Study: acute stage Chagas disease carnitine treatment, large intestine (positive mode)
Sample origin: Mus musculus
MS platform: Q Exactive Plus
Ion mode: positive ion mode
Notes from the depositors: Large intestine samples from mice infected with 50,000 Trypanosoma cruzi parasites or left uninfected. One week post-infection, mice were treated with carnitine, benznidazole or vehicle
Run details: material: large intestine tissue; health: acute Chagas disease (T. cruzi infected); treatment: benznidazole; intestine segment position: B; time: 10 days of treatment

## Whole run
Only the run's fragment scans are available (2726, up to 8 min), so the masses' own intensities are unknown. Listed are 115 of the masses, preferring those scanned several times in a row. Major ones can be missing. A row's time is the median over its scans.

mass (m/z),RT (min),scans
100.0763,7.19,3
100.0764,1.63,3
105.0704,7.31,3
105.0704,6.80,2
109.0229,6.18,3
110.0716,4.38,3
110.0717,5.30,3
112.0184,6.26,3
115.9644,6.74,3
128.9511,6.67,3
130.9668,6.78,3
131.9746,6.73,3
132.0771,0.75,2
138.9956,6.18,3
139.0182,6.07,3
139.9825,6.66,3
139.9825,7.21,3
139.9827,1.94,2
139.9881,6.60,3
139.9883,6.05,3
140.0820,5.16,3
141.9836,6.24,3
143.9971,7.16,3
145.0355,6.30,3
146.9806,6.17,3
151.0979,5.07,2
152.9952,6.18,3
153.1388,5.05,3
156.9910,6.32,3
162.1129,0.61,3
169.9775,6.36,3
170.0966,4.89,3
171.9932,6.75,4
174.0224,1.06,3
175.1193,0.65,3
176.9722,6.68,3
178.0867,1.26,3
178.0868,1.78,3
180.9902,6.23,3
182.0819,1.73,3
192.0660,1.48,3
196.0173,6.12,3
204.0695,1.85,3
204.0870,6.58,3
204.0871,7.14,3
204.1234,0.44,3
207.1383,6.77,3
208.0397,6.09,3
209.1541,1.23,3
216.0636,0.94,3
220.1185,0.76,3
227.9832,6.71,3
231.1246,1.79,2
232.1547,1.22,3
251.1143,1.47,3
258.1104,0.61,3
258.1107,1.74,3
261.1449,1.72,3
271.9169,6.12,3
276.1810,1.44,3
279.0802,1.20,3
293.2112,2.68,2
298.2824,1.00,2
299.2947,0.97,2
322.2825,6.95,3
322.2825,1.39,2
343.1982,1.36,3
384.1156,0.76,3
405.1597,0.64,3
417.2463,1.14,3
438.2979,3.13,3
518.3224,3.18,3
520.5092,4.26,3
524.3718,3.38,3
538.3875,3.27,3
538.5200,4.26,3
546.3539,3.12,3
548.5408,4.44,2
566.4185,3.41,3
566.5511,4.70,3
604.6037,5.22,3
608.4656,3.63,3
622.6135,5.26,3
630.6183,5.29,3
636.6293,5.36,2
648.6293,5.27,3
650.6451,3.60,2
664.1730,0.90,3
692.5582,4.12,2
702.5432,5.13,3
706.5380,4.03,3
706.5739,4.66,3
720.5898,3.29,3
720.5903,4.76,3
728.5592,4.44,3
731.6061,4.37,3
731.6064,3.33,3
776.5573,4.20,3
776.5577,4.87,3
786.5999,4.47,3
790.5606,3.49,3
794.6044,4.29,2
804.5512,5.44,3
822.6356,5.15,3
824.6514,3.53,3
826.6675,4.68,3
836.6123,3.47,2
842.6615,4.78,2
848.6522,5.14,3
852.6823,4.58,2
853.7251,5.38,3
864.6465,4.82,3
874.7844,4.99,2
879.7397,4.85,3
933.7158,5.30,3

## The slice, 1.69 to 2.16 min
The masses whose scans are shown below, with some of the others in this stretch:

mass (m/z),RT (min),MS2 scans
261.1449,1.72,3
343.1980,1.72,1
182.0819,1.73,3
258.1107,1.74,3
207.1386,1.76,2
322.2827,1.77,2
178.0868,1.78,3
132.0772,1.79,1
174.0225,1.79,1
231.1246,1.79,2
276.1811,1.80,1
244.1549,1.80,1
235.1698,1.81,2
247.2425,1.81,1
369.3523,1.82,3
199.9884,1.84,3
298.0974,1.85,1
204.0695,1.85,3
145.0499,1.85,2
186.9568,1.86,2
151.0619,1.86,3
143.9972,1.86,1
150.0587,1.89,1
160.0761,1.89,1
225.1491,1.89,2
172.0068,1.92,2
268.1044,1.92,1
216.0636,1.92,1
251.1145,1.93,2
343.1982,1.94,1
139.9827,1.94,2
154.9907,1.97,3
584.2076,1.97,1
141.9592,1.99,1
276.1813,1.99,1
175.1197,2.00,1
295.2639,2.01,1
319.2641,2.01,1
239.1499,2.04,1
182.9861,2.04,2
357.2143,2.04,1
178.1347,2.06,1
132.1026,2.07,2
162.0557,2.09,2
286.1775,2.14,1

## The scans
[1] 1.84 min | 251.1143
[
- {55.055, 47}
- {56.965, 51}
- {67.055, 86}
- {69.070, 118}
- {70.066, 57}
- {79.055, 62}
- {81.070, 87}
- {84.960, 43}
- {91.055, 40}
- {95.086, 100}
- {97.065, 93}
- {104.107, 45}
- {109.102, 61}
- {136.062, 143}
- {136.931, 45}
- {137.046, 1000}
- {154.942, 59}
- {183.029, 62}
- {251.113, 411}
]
Best ion formula, uncertain: C11H15N4O3+. This scan alone may not settle the call.
Peak assignments: 55.055: C4H7+; 67.055: C5H7+; 69.070: C5H9+; 70.066: C4H8N+; 79.055: C6H7+; 81.070: C6H9+; 91.055: C7H7+; 95.086: C7H11+; 97.065: C6H9O+; 109.102: C8H13+; 137.046: C5H5N4O+; 251.113: C11H15N4O3+ precursor

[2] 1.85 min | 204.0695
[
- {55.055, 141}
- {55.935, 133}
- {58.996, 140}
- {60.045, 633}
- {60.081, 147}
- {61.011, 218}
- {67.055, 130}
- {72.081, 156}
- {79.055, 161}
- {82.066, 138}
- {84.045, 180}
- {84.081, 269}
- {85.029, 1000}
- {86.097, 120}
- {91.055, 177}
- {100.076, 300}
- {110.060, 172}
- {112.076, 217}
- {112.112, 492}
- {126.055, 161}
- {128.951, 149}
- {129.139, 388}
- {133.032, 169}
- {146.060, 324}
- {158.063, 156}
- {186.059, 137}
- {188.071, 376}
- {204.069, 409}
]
Best ion formula, uncertain: C8H14NO3S+. The call may need more than this one scan.
Peak assignments: 55.055: C4H7+; 58.996: C2H3S+; 60.045: C2H6NO+; 60.081: C3H10N+; 61.011: C2H5S+; 67.055: C5H7+; 72.081: C4H10N+; 79.055: C6H7+; 82.066: C5H8N+; 84.045: C4H6NO+; 84.081: C5H10N+; 85.029: C4H5O2+; 86.097: C5H12N+; 91.055: C7H7+; 100.076: C5H10NO+; 110.060: C6H8NO+ (loss of C2H6O2S); 112.076: C6H10NO+ (loss of C2H4O2S); 112.112: C7H14N+ (loss of CO3S); 126.055: C6H8NO2+ (loss of C2H6OS); 133.032: C5H9O2S+ (loss of C3H5NO); 158.063: C7H12NOS+ (loss of CH2O2); 186.059: C8H12NO2S+ (loss of H2O); 204.069: C8H14NO3S+ precursor

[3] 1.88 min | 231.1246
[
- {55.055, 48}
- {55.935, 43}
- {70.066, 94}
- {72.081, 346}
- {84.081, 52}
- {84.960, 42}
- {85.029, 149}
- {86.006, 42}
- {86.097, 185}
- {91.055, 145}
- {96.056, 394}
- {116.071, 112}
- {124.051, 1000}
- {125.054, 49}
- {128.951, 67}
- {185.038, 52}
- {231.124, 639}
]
Fragments with one fitting formula: 124.051 C5H6N3O+, 96.056 C4H6N3+, 86.097 C5H12N+, 85.029 C4H5O2+, 84.081 C5H10N+, 72.081 C4H10N+, 70.066 C4H8N+. Possible markers: 86.097 (leucine or isoleucine immonium). Tentative formulas, best first: C12H15N4O+, score 0.14. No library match.

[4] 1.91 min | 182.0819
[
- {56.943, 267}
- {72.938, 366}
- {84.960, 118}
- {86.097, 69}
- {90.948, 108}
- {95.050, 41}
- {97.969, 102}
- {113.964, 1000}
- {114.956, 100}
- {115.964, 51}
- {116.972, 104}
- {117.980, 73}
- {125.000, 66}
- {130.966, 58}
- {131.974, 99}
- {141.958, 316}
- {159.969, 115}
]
Best ion formula, uncertain: C9H12NO3+. Some main peaks are unassigned, so the spectrum may be mixed.

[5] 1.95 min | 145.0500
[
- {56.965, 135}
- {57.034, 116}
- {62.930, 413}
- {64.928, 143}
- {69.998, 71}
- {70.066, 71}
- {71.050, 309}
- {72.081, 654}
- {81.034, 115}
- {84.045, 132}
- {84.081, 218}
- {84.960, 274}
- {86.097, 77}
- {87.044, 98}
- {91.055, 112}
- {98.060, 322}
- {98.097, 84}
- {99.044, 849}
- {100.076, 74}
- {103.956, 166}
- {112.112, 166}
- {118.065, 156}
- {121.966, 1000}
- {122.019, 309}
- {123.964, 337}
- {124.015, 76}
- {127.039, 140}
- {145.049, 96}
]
Mass differences fit H2O to 127.039, CH2O2 to 99.044, CH2O2 + H2O to 81.034, C2H2O3 to 71.050. Fragments with one fitting formula: 127.039 C6H7O3+, 99.044 C5H7O2+, 91.055 C7H7+, 87.044 C4H7O2+, 84.045 C4H6NO+, 81.034 C5H5O+, 71.050 C4H7O+, 57.034 C3H5O+. No confident formula. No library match.

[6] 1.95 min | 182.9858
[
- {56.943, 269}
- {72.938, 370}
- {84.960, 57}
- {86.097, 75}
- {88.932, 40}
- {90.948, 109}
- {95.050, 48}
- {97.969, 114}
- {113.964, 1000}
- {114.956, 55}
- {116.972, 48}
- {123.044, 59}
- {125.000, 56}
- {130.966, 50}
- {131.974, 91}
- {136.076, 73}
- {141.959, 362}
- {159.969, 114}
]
Reads as inorganic or metal-containing ion.

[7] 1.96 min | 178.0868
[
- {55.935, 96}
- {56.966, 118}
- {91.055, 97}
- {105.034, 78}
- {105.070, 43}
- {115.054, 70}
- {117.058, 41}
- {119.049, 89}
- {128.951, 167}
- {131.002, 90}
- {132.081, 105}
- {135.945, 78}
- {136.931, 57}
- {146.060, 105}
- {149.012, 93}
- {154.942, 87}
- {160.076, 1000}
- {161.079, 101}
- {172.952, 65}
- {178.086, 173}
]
Likely 5-Hydroxytryptophol, OCCc1c[nH]c2ccc(O)cc12 (C10H11NO2, [M+H]+). Class: Indoles and derivatives.
Peak assignments: 91.055: C7H7+ (loss of C3H5NO2); 105.034: C7H5O+ (loss of C3H7NO); 105.070: C8H9+ (loss of C2H3NO2); 115.054: C9H7+ (loss of CH5NO2); 119.049: C8H7O+ (loss of C2H5NO); 132.081: C9H10N+ (loss of CH2O2); 146.060: C9H8NO+ (loss of CH4O); 160.076: C10H10NO+ (loss of H2O); 178.086: C10H12NO2+ precursor
Possible structures for C10H11NO2 [M+H]+ (probability): 5-Hydroxytryptophol, OCCc1c[nH]c2ccc(O)cc12: 0.80; other: 0.20

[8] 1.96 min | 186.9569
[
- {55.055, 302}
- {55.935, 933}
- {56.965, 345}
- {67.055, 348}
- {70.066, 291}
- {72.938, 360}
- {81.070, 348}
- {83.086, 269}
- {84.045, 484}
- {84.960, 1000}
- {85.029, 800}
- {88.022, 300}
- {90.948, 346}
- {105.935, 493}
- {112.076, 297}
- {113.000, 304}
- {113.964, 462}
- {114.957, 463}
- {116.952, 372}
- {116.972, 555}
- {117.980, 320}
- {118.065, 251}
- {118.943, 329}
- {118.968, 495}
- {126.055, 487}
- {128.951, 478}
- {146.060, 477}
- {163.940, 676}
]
Reads as inorganic or metal-containing ion.

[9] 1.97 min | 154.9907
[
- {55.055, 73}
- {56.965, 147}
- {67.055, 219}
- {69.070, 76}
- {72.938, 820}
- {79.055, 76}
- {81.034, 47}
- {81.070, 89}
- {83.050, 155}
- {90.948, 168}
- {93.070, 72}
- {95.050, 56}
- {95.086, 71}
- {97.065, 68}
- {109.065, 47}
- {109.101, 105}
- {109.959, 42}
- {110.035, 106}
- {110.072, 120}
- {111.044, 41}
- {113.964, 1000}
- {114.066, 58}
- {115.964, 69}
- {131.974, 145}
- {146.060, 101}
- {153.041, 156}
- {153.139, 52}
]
Probably not a sample metabolite as such: iron adduct ion, FeC4H7N2O+.

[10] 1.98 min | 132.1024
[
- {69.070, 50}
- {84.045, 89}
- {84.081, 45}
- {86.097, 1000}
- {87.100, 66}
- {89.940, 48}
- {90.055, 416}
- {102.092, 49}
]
[M+H]+ of C6H13NO2; a weak lead is Leucine, CC(C)CC(N)C(=O)O or something close to it. Class: Carboxylic acids and derivatives.
Peak assignments: 69.070: C5H9+ (loss of CH5NO2); 84.045: C4H6NO+; 84.081: C5H10N+ (loss of CH4O2); 86.097: C5H12N+ (loss of CH2O2); 90.055: C3H8NO2+ (loss of C3H6); 102.092: C5H12NO+ (loss of CH2O)

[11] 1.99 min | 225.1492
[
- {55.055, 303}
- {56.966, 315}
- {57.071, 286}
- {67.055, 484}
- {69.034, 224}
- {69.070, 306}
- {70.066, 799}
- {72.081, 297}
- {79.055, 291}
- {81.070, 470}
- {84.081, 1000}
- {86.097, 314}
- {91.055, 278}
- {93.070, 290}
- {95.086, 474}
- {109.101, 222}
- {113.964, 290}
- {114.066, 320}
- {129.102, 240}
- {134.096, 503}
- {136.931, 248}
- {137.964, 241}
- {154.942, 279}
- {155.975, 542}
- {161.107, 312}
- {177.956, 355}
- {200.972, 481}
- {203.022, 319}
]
Fragments with one fitting formula: 109.101 C8H13+, 95.086 C7H11+, 93.070 C7H9+, 91.055 C7H7+, 86.097 C5H12N+, 81.070 C6H9+, 79.055 C6H7+, 72.081 C4H10N+, 69.070 C5H9+, 69.034 C4H5O+, 67.055 C5H7+, 57.071 C4H9+, 55.055 C4H7+. Possible markers: 91.055 (benzyl or tropylium), 86.097 (leucine or isoleucine immonium). No confident formula. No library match.

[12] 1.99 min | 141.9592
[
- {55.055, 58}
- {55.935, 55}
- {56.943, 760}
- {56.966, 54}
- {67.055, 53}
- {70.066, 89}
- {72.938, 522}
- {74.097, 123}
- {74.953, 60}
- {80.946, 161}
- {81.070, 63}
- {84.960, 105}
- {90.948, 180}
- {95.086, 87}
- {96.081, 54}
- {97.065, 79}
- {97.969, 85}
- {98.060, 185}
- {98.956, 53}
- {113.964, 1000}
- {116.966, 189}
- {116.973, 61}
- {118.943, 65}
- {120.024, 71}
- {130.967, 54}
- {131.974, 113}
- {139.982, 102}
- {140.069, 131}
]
Probably not a sample metabolite as such: iron adduct ion, FeC3H4NO2+.

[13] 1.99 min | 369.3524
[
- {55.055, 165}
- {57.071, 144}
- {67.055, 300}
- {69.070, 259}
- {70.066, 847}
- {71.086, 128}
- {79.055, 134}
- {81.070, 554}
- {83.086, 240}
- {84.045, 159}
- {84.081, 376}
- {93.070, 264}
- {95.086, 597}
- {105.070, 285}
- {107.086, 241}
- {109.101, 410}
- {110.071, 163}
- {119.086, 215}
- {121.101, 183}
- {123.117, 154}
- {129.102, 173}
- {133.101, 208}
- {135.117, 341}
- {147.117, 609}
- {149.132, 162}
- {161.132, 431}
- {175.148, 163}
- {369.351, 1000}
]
Fragments with one fitting formula: 161.132 C12H17+, 149.132 C11H17+, 147.117 C11H15+, 135.117 C10H15+, 133.101 C10H13+, 123.117 C9H15+, 121.101 C9H13+, 119.086 C9H11+, 110.071 C5H8N3+, 109.101 C8H13+, 107.086 C8H11+, 105.070 C8H9+, 95.086 C7H11+, 93.070 C7H9+, 84.081 C5H10N+, 84.045 C4H6NO+, 83.086 C6H11+, 81.070 C6H9+, 79.055 C6H7+, 71.086 C5H11+, 70.066 C4H8N+, 69.070 C5H9+, 67.055 C5H7+, 57.071 C4H9+, 55.055 C4H7+. Possible markers: 110.071 (histidine immonium), 84.081 (lysine or pipecolate immonium), 84.045 (glutamate or glutamine fragment). No confident formula. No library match.

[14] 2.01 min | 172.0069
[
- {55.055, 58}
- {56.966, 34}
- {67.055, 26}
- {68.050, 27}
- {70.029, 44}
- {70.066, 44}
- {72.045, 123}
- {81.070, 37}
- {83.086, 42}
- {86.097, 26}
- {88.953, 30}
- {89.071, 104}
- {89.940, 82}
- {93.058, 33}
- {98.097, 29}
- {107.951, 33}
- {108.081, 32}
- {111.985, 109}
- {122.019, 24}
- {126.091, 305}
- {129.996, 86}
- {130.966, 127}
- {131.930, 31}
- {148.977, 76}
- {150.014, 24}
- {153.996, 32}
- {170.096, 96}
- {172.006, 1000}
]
Best ion formula, uncertain: C6H6NO3S+. The call may need more than this one scan.

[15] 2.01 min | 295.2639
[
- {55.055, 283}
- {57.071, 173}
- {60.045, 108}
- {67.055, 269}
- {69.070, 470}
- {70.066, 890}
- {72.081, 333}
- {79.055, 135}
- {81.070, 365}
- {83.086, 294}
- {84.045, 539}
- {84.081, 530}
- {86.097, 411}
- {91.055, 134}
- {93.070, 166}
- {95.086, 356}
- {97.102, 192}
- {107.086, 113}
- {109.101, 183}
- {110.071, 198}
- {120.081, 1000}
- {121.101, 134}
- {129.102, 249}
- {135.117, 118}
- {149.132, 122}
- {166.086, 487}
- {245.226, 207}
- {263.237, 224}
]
Fragments with one fitting formula: 149.132 C11H17+, 135.117 C10H15+, 121.101 C9H13+, 109.101 C8H13+, 107.086 C8H11+, 97.102 C7H13+, 95.086 C7H11+, 93.070 C7H9+, 91.055 C7H7+, 86.097 C5H12N+, 84.081 C5H10N+, 84.045 C4H6NO+, 83.086 C6H11+, 81.070 C6H9+, 79.055 C6H7+, 72.081 C4H10N+, 70.066 C4H8N+, 69.070 C5H9+, 67.055 C5H7+, 60.045 C2H6NO+, 57.071 C4H9+, 55.055 C4H7+. Possible markers: 86.097 (leucine or isoleucine immonium), 84.081 (lysine or pipecolate immonium), 84.045 (glutamate or glutamine fragment). No confident formula. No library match.

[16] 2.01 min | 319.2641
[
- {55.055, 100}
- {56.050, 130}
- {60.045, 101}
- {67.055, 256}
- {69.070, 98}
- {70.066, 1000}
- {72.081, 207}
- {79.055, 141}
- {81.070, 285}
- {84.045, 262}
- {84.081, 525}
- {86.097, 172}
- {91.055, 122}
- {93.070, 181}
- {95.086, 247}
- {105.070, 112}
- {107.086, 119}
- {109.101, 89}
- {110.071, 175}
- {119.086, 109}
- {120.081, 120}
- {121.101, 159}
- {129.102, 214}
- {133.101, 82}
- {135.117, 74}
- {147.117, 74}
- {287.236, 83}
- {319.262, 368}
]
Fragments with one fitting formula: 147.117 C11H15+, 135.117 C10H15+, 133.101 C10H13+, 121.101 C9H13+, 119.086 C9H11+, 110.071 C5H8N3+, 109.101 C8H13+, 107.086 C8H11+, 105.070 C8H9+, 95.086 C7H11+, 93.070 C7H9+, 91.055 C7H7+, 86.097 C5H12N+, 84.081 C5H10N+, 84.045 C4H6NO+, 81.070 C6H9+, 79.055 C6H7+, 72.081 C4H10N+, 70.066 C4H8N+, 69.070 C5H9+, 67.055 C5H7+, 60.045 C2H6NO+, 56.050 C3H6N+, 55.055 C4H7+. Possible markers: 110.071 (histidine immonium), 86.097 (leucine or isoleucine immonium), 84.081 (lysine or pipecolate immonium). No confident formula. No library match.

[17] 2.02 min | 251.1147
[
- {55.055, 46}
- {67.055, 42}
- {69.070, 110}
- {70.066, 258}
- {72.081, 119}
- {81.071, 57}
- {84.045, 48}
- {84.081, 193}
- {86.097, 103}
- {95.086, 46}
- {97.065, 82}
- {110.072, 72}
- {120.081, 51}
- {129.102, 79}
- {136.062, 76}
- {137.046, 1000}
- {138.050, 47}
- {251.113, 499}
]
Best ion formula, uncertain: C11H15N4O3+. This scan alone may not settle the call.
Peak assignments: 55.055: C4H7+; 67.055: C5H7+; 69.070: C5H9+; 70.066: C4H8N+; 72.081: C4H10N+; 81.071: C6H9+; 84.045: C4H6NO+; 84.081: C5H10N+; 86.097: C5H12N+; 95.086: C7H11+; 97.065: C6H9O+; 110.072: C5H8N3+; 120.081: C8H10N+; 137.046: C5H5N4O+; 251.113: C11H15N4O3+ precursor

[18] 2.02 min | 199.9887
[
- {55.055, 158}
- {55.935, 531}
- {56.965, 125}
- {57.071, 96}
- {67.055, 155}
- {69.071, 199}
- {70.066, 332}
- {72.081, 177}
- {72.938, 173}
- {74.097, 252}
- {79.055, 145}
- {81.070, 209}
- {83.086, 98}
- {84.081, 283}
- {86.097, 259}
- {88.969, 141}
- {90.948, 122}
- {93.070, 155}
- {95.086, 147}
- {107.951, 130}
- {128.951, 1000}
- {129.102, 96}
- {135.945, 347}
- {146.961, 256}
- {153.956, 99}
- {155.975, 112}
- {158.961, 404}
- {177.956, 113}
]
Reads as inorganic or metal-containing ion.

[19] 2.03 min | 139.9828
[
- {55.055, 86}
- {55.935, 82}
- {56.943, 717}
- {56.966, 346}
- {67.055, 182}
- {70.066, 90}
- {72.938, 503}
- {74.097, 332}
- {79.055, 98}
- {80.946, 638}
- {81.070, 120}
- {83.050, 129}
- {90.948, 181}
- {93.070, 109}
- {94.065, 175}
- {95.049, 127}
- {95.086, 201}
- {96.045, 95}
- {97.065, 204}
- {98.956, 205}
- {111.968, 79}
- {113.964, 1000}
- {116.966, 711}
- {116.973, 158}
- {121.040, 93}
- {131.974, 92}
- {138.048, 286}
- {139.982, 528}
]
Reads as inorganic or metal-containing ion.

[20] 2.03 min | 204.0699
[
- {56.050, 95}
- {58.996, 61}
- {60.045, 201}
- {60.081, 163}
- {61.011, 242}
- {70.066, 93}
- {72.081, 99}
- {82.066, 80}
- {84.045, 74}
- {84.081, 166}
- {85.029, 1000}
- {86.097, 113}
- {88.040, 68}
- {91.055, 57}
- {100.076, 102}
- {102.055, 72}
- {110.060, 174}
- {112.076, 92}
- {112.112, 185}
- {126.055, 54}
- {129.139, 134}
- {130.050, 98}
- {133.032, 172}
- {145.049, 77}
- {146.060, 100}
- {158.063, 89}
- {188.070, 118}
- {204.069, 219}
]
Best ion formula, uncertain: C8H14NO3S+. The call may need more than this one scan.
Peak assignments: 56.050: C3H6N+; 58.996: C2H3S+; 60.045: C2H6NO+; 60.081: C3H10N+; 61.011: C2H5S+; 70.066: C4H8N+; 72.081: C4H10N+; 82.066: C5H8N+; 84.045: C4H6NO+; 84.081: C5H10N+; 85.029: C4H5O2+; 86.097: C5H12N+; 88.040: C3H6NO2+; 91.055: C7H7+; 100.076: C5H10NO+; 102.055: C4H8NO2+; 110.060: C6H8NO+ (loss of C2H6O2S); 112.076: C6H10NO+ (loss of C2H4O2S); 112.112: C7H14N+ (loss of CO3S); 126.055: C6H8NO2+ (loss of C2H6OS); 130.050: C5H8NO3+ (loss of C3H6S); 133.032: C5H9O2S+ (loss of C3H5NO); 158.063: C7H12NOS+ (loss of CH2O2); 204.069: C8H14NO3S+ precursor

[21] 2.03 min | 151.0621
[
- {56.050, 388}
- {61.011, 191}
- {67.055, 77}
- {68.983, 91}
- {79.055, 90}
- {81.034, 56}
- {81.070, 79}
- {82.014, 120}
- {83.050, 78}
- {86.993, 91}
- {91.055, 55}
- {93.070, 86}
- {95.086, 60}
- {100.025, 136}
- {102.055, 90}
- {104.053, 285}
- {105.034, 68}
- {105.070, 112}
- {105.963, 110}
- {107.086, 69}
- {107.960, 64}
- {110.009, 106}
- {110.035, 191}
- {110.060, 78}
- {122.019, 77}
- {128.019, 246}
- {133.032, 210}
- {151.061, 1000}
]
Ion formula C6H7N4O+; adduct and structure open.

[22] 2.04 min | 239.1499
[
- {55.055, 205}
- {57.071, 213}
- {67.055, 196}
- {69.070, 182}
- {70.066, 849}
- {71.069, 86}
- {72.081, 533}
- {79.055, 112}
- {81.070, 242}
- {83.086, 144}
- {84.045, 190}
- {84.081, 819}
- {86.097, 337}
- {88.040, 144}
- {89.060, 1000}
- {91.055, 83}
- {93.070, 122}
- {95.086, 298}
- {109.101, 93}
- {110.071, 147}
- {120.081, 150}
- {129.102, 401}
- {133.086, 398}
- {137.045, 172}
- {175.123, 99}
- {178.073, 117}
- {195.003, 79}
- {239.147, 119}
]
Fragments with one fitting formula: 120.081 C8H10N+, 110.071 C5H8N3+, 89.060 C4H9O2+, 88.040 C3H6NO2+, 86.097 C5H12N+, 84.081 C5H10N+, 84.045 C4H6NO+, 72.081 C4H10N+, 70.066 C4H8N+, 57.071 C4H9+. Possible markers: 89.060 (polyethylene glycol unit), 86.097 (leucine or isoleucine immonium), 84.081 (lysine or pipecolate immonium). No confident formula. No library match.

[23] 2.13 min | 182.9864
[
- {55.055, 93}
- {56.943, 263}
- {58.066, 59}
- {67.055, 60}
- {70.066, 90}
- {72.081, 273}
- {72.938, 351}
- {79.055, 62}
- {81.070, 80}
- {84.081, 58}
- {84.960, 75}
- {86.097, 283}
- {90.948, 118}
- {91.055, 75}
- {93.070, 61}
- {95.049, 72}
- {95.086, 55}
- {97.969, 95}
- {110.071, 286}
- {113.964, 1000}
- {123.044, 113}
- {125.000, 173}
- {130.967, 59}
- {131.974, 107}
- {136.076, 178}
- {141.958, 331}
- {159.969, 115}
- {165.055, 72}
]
Reads as inorganic or metal-containing ion.

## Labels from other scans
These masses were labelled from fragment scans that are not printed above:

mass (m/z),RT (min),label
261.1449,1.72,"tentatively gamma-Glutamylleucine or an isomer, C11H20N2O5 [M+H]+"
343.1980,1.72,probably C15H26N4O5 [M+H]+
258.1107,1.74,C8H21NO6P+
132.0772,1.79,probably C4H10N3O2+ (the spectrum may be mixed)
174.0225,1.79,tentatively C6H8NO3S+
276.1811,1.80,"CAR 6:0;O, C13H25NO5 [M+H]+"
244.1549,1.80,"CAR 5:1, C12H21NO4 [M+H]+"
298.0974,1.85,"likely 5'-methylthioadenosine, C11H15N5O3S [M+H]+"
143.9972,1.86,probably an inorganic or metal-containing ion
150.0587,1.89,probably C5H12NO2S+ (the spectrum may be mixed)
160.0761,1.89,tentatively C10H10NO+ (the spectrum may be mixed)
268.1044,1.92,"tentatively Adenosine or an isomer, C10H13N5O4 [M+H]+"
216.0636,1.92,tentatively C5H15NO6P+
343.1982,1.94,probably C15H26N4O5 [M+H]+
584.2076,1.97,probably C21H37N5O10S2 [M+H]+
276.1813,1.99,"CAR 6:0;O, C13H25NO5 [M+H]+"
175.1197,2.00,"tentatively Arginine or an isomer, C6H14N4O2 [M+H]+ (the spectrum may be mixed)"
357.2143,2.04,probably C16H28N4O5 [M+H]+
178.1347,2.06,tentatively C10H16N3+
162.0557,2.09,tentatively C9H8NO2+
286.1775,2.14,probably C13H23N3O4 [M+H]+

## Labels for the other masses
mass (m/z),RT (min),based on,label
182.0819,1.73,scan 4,tentatively C9H12NO3+ (the spectrum may be mixed)
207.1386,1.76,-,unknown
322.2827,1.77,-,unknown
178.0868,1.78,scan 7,"likely 5-Hydroxytryptophol, C10H11NO2 [M+H]+"
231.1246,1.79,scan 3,unknown
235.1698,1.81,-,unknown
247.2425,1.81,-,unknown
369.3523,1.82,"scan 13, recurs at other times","unknown (perhaps background, or a peak's tail)"
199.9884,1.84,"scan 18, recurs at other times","probably an inorganic or metal-containing ion (perhaps background, or a peak's tail)"
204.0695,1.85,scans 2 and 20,tentatively C8H14NO3S+
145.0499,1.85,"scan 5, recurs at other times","unknown (perhaps background, or a peak's tail)"
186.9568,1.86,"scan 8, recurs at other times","probably an inorganic or metal-containing ion (perhaps background, or a peak's tail)"
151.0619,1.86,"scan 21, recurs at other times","probably C6H7N4O+ (perhaps background, or a peak's tail)"
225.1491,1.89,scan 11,unknown
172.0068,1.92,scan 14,tentatively C6H6NO3S+
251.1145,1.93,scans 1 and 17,tentatively C11H15N4O3+
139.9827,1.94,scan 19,probably an inorganic or metal-containing ion
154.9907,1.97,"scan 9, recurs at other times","probably an iron adduct ion (perhaps background, or a peak's tail)"
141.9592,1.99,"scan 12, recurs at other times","probably an iron adduct ion (perhaps background, or a peak's tail)"
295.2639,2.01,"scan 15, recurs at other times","unknown (perhaps background, or a peak's tail)"
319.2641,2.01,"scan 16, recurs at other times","unknown (perhaps background, or a peak's tail)"
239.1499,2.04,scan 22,unknown
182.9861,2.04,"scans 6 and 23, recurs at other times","probably an inorganic or metal-containing ion (perhaps background, or a peak's tail)"
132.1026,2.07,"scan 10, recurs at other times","tentatively Leucine or an isomer, C6H13NO2 [M+H]+ (perhaps background, or a peak's tail)"